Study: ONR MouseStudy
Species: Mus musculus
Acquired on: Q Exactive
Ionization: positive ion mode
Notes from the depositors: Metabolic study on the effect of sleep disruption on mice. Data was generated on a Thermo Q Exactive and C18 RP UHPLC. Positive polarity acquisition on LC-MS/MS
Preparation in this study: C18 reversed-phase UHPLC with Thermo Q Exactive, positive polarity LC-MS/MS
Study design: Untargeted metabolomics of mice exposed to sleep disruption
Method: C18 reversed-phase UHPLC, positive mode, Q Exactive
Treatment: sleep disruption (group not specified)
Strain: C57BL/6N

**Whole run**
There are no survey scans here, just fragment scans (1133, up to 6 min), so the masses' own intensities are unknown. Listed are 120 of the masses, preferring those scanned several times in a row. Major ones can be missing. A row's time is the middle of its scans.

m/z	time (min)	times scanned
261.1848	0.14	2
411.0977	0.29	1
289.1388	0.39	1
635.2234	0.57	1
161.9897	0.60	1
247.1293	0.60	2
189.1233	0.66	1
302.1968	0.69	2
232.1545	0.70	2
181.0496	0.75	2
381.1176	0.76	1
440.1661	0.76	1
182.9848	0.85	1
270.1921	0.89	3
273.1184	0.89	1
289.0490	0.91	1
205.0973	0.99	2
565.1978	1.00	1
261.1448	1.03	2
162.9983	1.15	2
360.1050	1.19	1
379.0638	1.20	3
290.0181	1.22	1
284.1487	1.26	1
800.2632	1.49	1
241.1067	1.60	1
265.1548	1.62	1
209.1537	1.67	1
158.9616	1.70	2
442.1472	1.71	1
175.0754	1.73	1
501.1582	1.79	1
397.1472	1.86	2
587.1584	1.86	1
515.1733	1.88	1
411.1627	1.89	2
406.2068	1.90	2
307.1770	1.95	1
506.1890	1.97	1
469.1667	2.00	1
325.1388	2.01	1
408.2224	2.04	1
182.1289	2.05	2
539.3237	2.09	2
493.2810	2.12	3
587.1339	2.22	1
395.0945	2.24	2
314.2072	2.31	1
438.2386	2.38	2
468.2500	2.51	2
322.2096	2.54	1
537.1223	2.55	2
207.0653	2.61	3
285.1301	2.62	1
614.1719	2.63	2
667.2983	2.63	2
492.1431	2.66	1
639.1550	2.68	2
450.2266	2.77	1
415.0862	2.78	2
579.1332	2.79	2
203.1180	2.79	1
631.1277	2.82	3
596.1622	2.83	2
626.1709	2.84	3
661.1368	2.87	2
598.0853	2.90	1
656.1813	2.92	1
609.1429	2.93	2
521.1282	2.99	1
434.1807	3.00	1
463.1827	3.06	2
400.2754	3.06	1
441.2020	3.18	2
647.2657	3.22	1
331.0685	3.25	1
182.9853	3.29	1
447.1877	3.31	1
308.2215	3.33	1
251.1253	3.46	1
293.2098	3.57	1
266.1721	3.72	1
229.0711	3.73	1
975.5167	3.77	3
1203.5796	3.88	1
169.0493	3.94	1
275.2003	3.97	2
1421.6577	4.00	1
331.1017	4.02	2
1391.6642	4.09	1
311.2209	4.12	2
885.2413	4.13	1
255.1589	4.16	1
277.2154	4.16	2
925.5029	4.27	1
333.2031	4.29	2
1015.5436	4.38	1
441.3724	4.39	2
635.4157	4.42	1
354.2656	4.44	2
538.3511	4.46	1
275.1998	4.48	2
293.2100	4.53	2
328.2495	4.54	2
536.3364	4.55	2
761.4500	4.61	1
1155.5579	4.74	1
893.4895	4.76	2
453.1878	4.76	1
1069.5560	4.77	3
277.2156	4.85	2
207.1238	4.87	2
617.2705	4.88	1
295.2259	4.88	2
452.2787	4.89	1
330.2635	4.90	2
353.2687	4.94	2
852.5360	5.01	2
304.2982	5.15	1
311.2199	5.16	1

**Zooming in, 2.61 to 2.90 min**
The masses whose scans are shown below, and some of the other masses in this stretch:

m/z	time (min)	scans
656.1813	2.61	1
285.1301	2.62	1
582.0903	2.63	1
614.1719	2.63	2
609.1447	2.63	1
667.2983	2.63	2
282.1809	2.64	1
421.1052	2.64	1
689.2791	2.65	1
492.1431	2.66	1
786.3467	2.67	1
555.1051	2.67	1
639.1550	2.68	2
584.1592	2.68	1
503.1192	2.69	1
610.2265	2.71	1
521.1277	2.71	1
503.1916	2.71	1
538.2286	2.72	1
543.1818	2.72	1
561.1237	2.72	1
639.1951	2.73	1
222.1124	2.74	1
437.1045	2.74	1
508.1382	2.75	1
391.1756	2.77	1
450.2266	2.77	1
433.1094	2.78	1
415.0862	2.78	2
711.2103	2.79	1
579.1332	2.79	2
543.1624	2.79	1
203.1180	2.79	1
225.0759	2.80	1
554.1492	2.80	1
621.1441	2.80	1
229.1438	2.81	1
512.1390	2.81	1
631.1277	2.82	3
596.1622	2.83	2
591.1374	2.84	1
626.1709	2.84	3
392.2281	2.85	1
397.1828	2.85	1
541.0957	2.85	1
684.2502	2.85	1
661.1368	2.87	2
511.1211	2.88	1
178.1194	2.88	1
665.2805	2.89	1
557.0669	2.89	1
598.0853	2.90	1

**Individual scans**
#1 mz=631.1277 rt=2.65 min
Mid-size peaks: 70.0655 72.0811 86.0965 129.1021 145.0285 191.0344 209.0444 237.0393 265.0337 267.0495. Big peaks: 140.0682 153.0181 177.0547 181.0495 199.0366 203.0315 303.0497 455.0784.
Low-mass fragments fit 86.0965 C5H12N+, 72.0811 C4H10N+, 70.0655 C4H8N+.

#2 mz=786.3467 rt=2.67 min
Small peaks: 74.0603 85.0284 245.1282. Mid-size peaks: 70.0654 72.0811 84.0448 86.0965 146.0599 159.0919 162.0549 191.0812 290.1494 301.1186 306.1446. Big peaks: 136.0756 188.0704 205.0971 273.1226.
Low-mass fragments fit 159.0919 C10H11N2+, 86.0965 C5H12N+, 85.0284 C4H5O2+, 84.0448 C4H6NO+, 74.0603 C3H8NO+, 72.0811 C4H10N+, 70.0654 C4H8N+.

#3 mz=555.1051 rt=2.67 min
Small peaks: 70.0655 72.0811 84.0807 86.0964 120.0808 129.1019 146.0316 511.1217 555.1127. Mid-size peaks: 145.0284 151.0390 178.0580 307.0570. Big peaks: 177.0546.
Low-mass fragments fit 86.0964 C5H12N+, 70.0655 C4H8N+. Candidate ion formulas, none certain: C17H23N4O17+ 0.15.

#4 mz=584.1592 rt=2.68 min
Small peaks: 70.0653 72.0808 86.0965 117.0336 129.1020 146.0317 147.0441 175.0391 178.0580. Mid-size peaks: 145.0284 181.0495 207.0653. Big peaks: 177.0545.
Tentative composition C25H30NO15+.
Structure candidates for C25H26O15 [M+NH4]+, most likely first: COc1cc(C=CC(=O)OC(C(=O)O)C(O)C(O)C(OC(=O)c2cc(OC)c(O)c(OC)c2)C(=O)O)ccc1O (in silico), p=0.09 | COc1cc(C=CC(=O)OC(C(O)C(=O)O)C(O)C(OC(=O)c2cc(OC)c(O)c(OC)c2)C(=O)O)ccc1O (in silico), p=0.04 | not listed, p=0.87
Annotated peaks: 145.0284 C9H5O2+ | 177.0545 C10H9O3+ | 181.0495 C9H9O4+ | 207.0653 C11H11O4+

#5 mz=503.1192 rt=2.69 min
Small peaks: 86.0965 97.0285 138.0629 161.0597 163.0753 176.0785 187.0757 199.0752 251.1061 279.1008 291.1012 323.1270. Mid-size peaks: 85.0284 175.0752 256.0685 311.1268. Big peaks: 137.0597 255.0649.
Likely formula C24H22O12 ([M+H]+, ion C24H23O12+).
Annotated peaks: 85.0284 C4H5O2+ | 97.0285 C5H5O2+ | 137.0597 C8H9O2+ | 161.0597 C10H9O2+ | 163.0753 C10H11O2+ | 175.0752 C11H11O2+ | 187.0757 C12H11O2+ | 199.0752 C13H11O2+ | 251.1061 C17H15O2+ | 255.0649 C15H11O4+ | 279.1008 C18H15O3+ | 291.1012 C19H15O3+ | 311.1268 C19H19O4+ | 323.1270 C20H19O4+

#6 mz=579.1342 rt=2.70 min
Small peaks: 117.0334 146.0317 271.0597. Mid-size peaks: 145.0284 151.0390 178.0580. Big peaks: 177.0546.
Tentative composition C26H27O15+.
Annotated peaks: 117.0334 C8H5O+ | 145.0284 C9H5O2+ | 151.0390 C8H7O3+ | 177.0546 C10H9O3+ | 271.0597 C15H11O5+

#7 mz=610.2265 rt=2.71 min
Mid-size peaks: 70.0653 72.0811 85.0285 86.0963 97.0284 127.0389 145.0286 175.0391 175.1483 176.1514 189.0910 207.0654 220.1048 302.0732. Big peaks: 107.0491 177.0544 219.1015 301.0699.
Low-mass fragments fit 86.0963 C5H12N+, 85.0285 C4H5O2+, 72.0811 C4H10N+, 70.0653 C4H8N+.

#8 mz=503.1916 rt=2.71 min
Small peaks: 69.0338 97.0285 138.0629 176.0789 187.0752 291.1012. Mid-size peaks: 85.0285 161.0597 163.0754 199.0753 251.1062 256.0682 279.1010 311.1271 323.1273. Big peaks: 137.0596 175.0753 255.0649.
[M+H-H2O]+ of C26H32O11; a weak lead is Dehydrodiconiferyl alcohol 4-O-beta-D-glucopyranoside, COc1cc(C2Oc3c(OC)cc(C=CCO)cc3C2CO)ccc1OC1OC(CO)C(O)C(O)C1O or something close to it.
Structure candidates for C26H32O11 [M+H-H2O]+, most likely first: Dehydrodiconiferyl alcohol 4-O-beta-D-glucopyranoside, COc1cc(C2Oc3c(OC)cc(C=CCO)cc3C2CO)ccc1OC1OC(CO)C(O)C(O)C1O, p=0.34 | not listed, p=0.66
Annotated peaks: 69.0338 C4H5O+ | 85.0285 C4H5O2+ | 97.0285 C5H5O2+ | 137.0596 C8H9O2+ | 161.0597 C10H9O2+ | 163.0754 C10H11O2+ | 175.0753 C11H11O2+ | 187.0752 C12H11O2+ | 199.0753 C13H11O2+ | 251.1062 C17H15O2+ | 255.0649 C15H11O4+ | 279.1010 C18H15O3+ | 291.1012 C19H15O3+ | 311.1271 C19H19O4+ | 323.1273 C20H19O4+

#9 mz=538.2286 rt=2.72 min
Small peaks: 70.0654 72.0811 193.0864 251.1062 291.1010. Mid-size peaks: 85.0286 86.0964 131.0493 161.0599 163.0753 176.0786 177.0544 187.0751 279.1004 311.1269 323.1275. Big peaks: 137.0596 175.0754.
The ion is C26H36NO11+.
Annotated peaks: 85.0286 C4H5O2+ | 131.0493 C9H7O+ | 137.0596 C8H9O2+ | 161.0599 C10H9O2+ | 163.0753 C10H11O2+ | 175.0754 C11H11O2+ | 177.0544 C10H9O3+ | 187.0751 C12H11O2+ | 193.0864 C11H13O3+ | 251.1062 C17H15O2+ | 279.1004 C18H15O3+ | 291.1010 C19H15O3+ | 311.1269 C19H19O4+

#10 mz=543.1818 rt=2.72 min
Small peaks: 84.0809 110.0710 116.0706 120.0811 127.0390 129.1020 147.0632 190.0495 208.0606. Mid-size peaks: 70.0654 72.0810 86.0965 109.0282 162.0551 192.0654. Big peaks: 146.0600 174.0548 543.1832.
Low-mass fragments fit 116.0706 C5H10NO2+, 86.0965 C5H12N+, 84.0809 C5H10N+, 72.0810 C4H10N+, 70.0654 C4H8N+.

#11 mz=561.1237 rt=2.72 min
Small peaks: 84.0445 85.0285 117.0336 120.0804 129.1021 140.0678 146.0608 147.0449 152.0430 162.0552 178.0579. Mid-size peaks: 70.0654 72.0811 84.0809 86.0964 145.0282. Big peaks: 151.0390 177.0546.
Low-mass fragments fit 86.0964 C5H12N+, 84.0809 C5H10N+, 72.0811 C4H10N+, 70.0654 C4H8N+.

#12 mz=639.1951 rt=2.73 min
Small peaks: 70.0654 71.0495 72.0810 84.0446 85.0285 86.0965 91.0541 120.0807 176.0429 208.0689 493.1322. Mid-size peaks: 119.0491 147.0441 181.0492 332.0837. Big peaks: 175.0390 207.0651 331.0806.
Likely formula C29H34O16 ([M+H]+, ion C29H35O16+).
Annotated peaks: 85.0285 C4H5O2+ | 119.0491 C8H7O+ | 147.0441 C9H7O2+ | 175.0390 C10H7O3+ | 181.0492 C9H9O4+ | 207.0651 C11H11O4+ | 331.0806 C17H15O7+ | 493.1322 C23H25O12+

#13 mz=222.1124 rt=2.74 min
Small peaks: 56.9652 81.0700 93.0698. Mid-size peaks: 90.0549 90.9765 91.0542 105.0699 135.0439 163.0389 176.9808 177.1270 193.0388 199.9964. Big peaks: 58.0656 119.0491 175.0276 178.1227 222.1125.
Tentative composition C12H16NO3+.
Annotated peaks: 58.0656 C3H8N+ | 81.0700 C6H9+ | 90.0549 C3H8NO2+ | 91.0542 C7H7+ | 93.0698 C7H9+ | 105.0699 C8H9+ | 119.0491 C8H7O+ | 135.0439 C8H7O2+ (C4H9NO lost) | 163.0389 C9H7O3+ (C3H9N lost) | 178.1227 C11H16NO+ (CO2 lost) | 222.1125 precursor

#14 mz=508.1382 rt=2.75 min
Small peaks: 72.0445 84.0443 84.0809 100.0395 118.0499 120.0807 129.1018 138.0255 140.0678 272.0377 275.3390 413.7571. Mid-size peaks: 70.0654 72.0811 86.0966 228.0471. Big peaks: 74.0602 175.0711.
Low-mass fragments fit 86.0966 C5H12N+, 74.0602 C3H8NO+, 72.0811 C4H10N+, 70.0654 C4H8N+. Candidate ion formulas, none certain: C22H26N3O9S+ 0.08.

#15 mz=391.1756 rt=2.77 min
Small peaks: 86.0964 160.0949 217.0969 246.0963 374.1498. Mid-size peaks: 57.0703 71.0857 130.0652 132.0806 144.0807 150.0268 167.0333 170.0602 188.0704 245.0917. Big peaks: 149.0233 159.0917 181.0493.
Neutral formula C22H22N4O3 ([M+H]+); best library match H-trp-trp-oh, SMILES NC(Cc1c[nH]c2ccccc12)C(=O)NC(Cc1c[nH]c2ccccc12)C(=O)O.
Annotated peaks: 57.0703 C4H9+ | 71.0857 C5H11+ | 86.0964 C5H12N+ | 130.0652 C9H8N+ indolylmethyl (quinolinium) | 132.0806 C9H10N+ | 144.0807 C10H10N+ | 149.0233 C8H5O3+ | 159.0917 C10H11N2+ tryptophan immonium | 167.0333 C6H5N3O3+• | 170.0602 C11H8NO+ | 188.0704 C11H10NO2+ | 217.0969 C12H13N2O2+ | 245.0917 C13H13N2O3+ | 374.1498 C22H20N3O3+ (NH3 lost)

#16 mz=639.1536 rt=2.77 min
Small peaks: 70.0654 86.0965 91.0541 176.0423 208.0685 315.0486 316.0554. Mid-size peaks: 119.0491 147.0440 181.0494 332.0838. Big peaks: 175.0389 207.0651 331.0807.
The ion is C28H31O17+. This scan alone may not settle the call.
Annotated peaks: 119.0491 C8H7O+ | 147.0440 C9H7O2+ | 175.0389 C10H7O3+ | 181.0494 C9H9O4+ | 207.0651 C11H11O4+ | 331.0807 C17H15O7+

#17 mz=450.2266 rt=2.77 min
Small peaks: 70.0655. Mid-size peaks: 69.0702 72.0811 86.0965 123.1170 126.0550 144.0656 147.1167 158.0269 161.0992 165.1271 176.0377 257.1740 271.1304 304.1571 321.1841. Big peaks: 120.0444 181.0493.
Likely formula C19H35N3O7S ([M+H]+, ion C19H36N3O7S+). This scan alone may not settle the call.
Annotated peaks: 69.0702 C5H9+ | 70.0655 C4H8N+ | 72.0811 C4H10N+ | 86.0965 C5H12N+ | 120.0444 C7H6NO+ | 123.1170 C9H15+ | 126.0550 C6H8NO2+ | 144.0656 C6H10NO3+ | 147.1167 C11H15+ | 158.0269 C6H8NO2S+ | 161.0992 C8H17OS+ | 165.1271 C11H17O+ | 176.0377 C6H10NO3S+ | 181.0493 C9H9O4+ | 257.1740 C14H25O4+ | 271.1304 C12H19N2O5+ | 304.1571 C14H26NO4S+ | 321.1841 C14H29N2O4S+

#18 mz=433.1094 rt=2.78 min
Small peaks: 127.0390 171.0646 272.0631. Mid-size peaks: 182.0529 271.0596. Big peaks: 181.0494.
Candidate ion formulas, none certain: C16H21N2O12+ 0.47.

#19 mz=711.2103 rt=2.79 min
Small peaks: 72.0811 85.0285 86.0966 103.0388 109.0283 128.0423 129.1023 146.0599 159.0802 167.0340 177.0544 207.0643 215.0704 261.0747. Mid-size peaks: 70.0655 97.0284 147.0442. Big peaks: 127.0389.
Low-mass fragments fit 86.0966 C5H12N+, 85.0285 C4H5O2+, 72.0811 C4H10N+, 70.0655 C4H8N+. Candidate ion formulas, none certain: C27H39N2O20+ 0.09.

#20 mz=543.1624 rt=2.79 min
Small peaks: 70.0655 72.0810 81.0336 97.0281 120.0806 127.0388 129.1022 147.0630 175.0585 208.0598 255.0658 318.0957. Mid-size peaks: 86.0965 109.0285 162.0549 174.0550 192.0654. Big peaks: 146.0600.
Low-mass fragments fit 86.0965 C5H12N+, 72.0810 C4H10N+, 70.0655 C4H8N+.

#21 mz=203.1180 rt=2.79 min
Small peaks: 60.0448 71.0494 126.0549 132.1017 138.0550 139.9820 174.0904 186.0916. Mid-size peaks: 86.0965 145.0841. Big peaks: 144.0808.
Likely formula C12H14N2O ([M+H]+, ion C12H15N2O+). Likely class: Indoles and derivatives.
Structure candidates for C12H14N2O [M+H]+, most likely first: N-Acetyltryptamine, CC(=O)NCCc1c[nH]c2ccccc12, p=0.19 | not listed, p=0.81
Annotated peaks: 144.0808 C10H10N+ (C2H5NO lost)

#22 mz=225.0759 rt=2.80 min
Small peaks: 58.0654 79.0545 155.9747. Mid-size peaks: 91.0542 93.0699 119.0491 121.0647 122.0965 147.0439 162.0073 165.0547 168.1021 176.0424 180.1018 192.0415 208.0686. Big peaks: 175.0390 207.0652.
C11H12O5, [M+H]+: Sinapic acid or an isomer (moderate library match). COc1cc(C=CC(=O)O)cc(OC)c1O.
Annotated peaks: 91.0542 C7H7+ | 93.0699 C7H9+ | 119.0491 C8H7O+ | 147.0439 C9H7O2+ (C2H6O3 lost) | 165.0547 C9H9O3+ (C2H4O2 lost) | 175.0390 C10H7O3+ | 192.0415 C10H8O4+• | 207.0652 C11H11O4+ (H2O lost)

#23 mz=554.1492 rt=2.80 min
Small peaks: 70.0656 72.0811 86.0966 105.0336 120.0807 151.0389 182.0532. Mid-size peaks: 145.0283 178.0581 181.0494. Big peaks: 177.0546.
Likely formula C24H24O14 ([M+NH4]+, ion C24H28NO14+).
Structure candidates for C24H24O14 [M+NH4]+, most likely first: COc1cc(C=CC(=O)OC(C(O)C(=O)O)C(O)C(OC(=O)c2ccc(O)c(OC)c2)C(=O)O)ccc1O (in silico), p=0.07 | COc1cc(C=CC(=O)OC(C(=O)O)C(O)C(O)C(OC(=O)c2ccc(O)c(OC)c2)C(=O)O)ccc1O (in silico), p=0.06 | not listed, p=0.87
Annotated peaks: 105.0336 C7H5O+ | 145.0283 C9H5O2+ | 151.0389 C8H7O3+ | 177.0546 C10H9O3+ | 181.0494 C9H9O4+

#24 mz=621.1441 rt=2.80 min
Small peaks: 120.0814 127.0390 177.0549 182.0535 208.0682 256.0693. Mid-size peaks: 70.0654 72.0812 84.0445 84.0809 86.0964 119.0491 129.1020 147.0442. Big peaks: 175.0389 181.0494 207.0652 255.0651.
Low-mass fragments fit 120.0814 C8H10N+, 86.0964 C5H12N+, 84.0809 C5H10N+, 84.0445 C4H6NO+, 72.0812 C4H10N+, 70.0654 C4H8N+.

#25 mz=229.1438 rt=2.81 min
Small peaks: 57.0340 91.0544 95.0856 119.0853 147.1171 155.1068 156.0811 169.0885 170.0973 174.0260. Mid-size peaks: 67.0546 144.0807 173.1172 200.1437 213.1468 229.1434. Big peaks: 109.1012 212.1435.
Tentative composition C12H21O4+.

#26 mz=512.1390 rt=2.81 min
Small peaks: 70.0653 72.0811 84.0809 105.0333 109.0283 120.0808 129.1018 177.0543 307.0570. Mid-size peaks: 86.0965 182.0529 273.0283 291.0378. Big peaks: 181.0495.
Tentative composition C22H26NO13+.
Annotated peaks: 105.0333 C7H5O+ | 109.0283 C6H5O2+ | 181.0495 C9H9O4+ | 273.0283 C13H7NO6+• | 291.0378 C13H9NO7+•

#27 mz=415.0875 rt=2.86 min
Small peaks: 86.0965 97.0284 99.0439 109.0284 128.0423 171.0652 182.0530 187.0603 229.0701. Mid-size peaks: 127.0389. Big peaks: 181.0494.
Candidate ion formulas, none certain: C18H15N4O8+ 0.18.

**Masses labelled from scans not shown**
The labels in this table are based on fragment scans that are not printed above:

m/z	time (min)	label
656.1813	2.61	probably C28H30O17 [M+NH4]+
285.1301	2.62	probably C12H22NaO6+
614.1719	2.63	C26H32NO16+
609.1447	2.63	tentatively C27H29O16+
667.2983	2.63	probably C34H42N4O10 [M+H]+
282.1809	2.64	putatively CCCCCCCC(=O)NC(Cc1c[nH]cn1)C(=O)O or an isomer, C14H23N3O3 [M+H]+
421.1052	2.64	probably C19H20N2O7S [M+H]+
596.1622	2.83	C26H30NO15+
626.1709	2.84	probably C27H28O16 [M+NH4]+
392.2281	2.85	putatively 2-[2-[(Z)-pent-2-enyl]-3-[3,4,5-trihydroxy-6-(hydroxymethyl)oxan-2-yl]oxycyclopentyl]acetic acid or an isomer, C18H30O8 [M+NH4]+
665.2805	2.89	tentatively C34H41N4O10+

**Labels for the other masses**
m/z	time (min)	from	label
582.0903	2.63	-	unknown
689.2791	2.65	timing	probably [M+Na]+ of the molecule that gives 667.2983 (C34H42N4O10)
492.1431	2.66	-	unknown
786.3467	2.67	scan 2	unknown
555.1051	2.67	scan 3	unknown
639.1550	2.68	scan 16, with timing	probably [M+H]+ of the molecule that gives 656.1813 (C28H30O17)
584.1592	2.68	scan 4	tentatively C25H30NO15+
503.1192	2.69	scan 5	probably C24H22O12 [M+H]+
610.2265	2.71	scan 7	unknown
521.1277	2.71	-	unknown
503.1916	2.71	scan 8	tentatively Dehydrodiconiferyl alcohol 4-O-beta-D-glucopyranoside or an isomer, C26H32O11 [M+H-H2O]+
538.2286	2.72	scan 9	C26H36NO11+
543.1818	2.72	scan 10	unknown
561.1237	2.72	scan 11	unknown
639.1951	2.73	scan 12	probably C29H34O16 [M+H]+
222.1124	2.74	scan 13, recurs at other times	tentatively C12H16NO3+ (perhaps background, or a peak's tail)
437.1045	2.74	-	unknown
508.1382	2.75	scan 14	unknown
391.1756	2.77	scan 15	putatively H-trp-trp-oh, C22H22N4O3 [M+H]+
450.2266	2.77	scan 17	probably C19H35N3O7S [M+H]+
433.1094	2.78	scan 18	unknown
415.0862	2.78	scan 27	unknown
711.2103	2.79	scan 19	unknown
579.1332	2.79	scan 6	tentatively C26H27O15+
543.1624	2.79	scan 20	unknown
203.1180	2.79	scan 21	probably C12H14N2O [M+H]+
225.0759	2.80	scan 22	tentatively Sinapic acid or an isomer, C11H12O5 [M+H]+
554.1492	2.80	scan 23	probably C24H24O14 [M+NH4]+
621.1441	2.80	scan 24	unknown
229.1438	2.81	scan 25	tentatively C12H21O4+
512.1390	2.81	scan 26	tentatively C22H26NO13+
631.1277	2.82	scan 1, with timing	probably [M+Na]+ of the molecule that gives 626.1709 (C27H28O16)
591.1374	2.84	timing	probably [M+H-H2O]+ of the molecule that gives 626.1709 (C27H28O16)
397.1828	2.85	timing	probably [M+Na]+ of the molecule that gives 392.2281 (C18H30O8)
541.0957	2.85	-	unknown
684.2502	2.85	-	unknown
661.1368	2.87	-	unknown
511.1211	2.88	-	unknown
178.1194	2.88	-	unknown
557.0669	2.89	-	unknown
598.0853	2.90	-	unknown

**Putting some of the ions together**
- At 2.61 min, 2 masses probably come from one molecule, C28H30O17: 656.1813 [M+NH4]+ and 639.1550 [M+H]+.
- At 2.63 min, 2 masses probably come from one molecule, C34H42N4O10: 667.2983 [M+H]+ and 689.2791 [M+Na]+.
- At 2.84 min, 3 masses probably come from one molecule, C27H28O16: 626.1709 [M+NH4]+, 631.1277 [M+Na]+ and 591.1374 [M+H-H2O]+.
- At 2.85 min, 2 masses probably come from one molecule, putatively 2-[2-[(Z)-pent-2-enyl]-3-[3,4,5-trihydroxy-6-(hydroxymethyl)oxan-2-yl]oxycyclopentyl]acetic acid or an isomer (C18H30O8): 392.2281 [M+NH4]+ and 397.1828 [M+Na]+.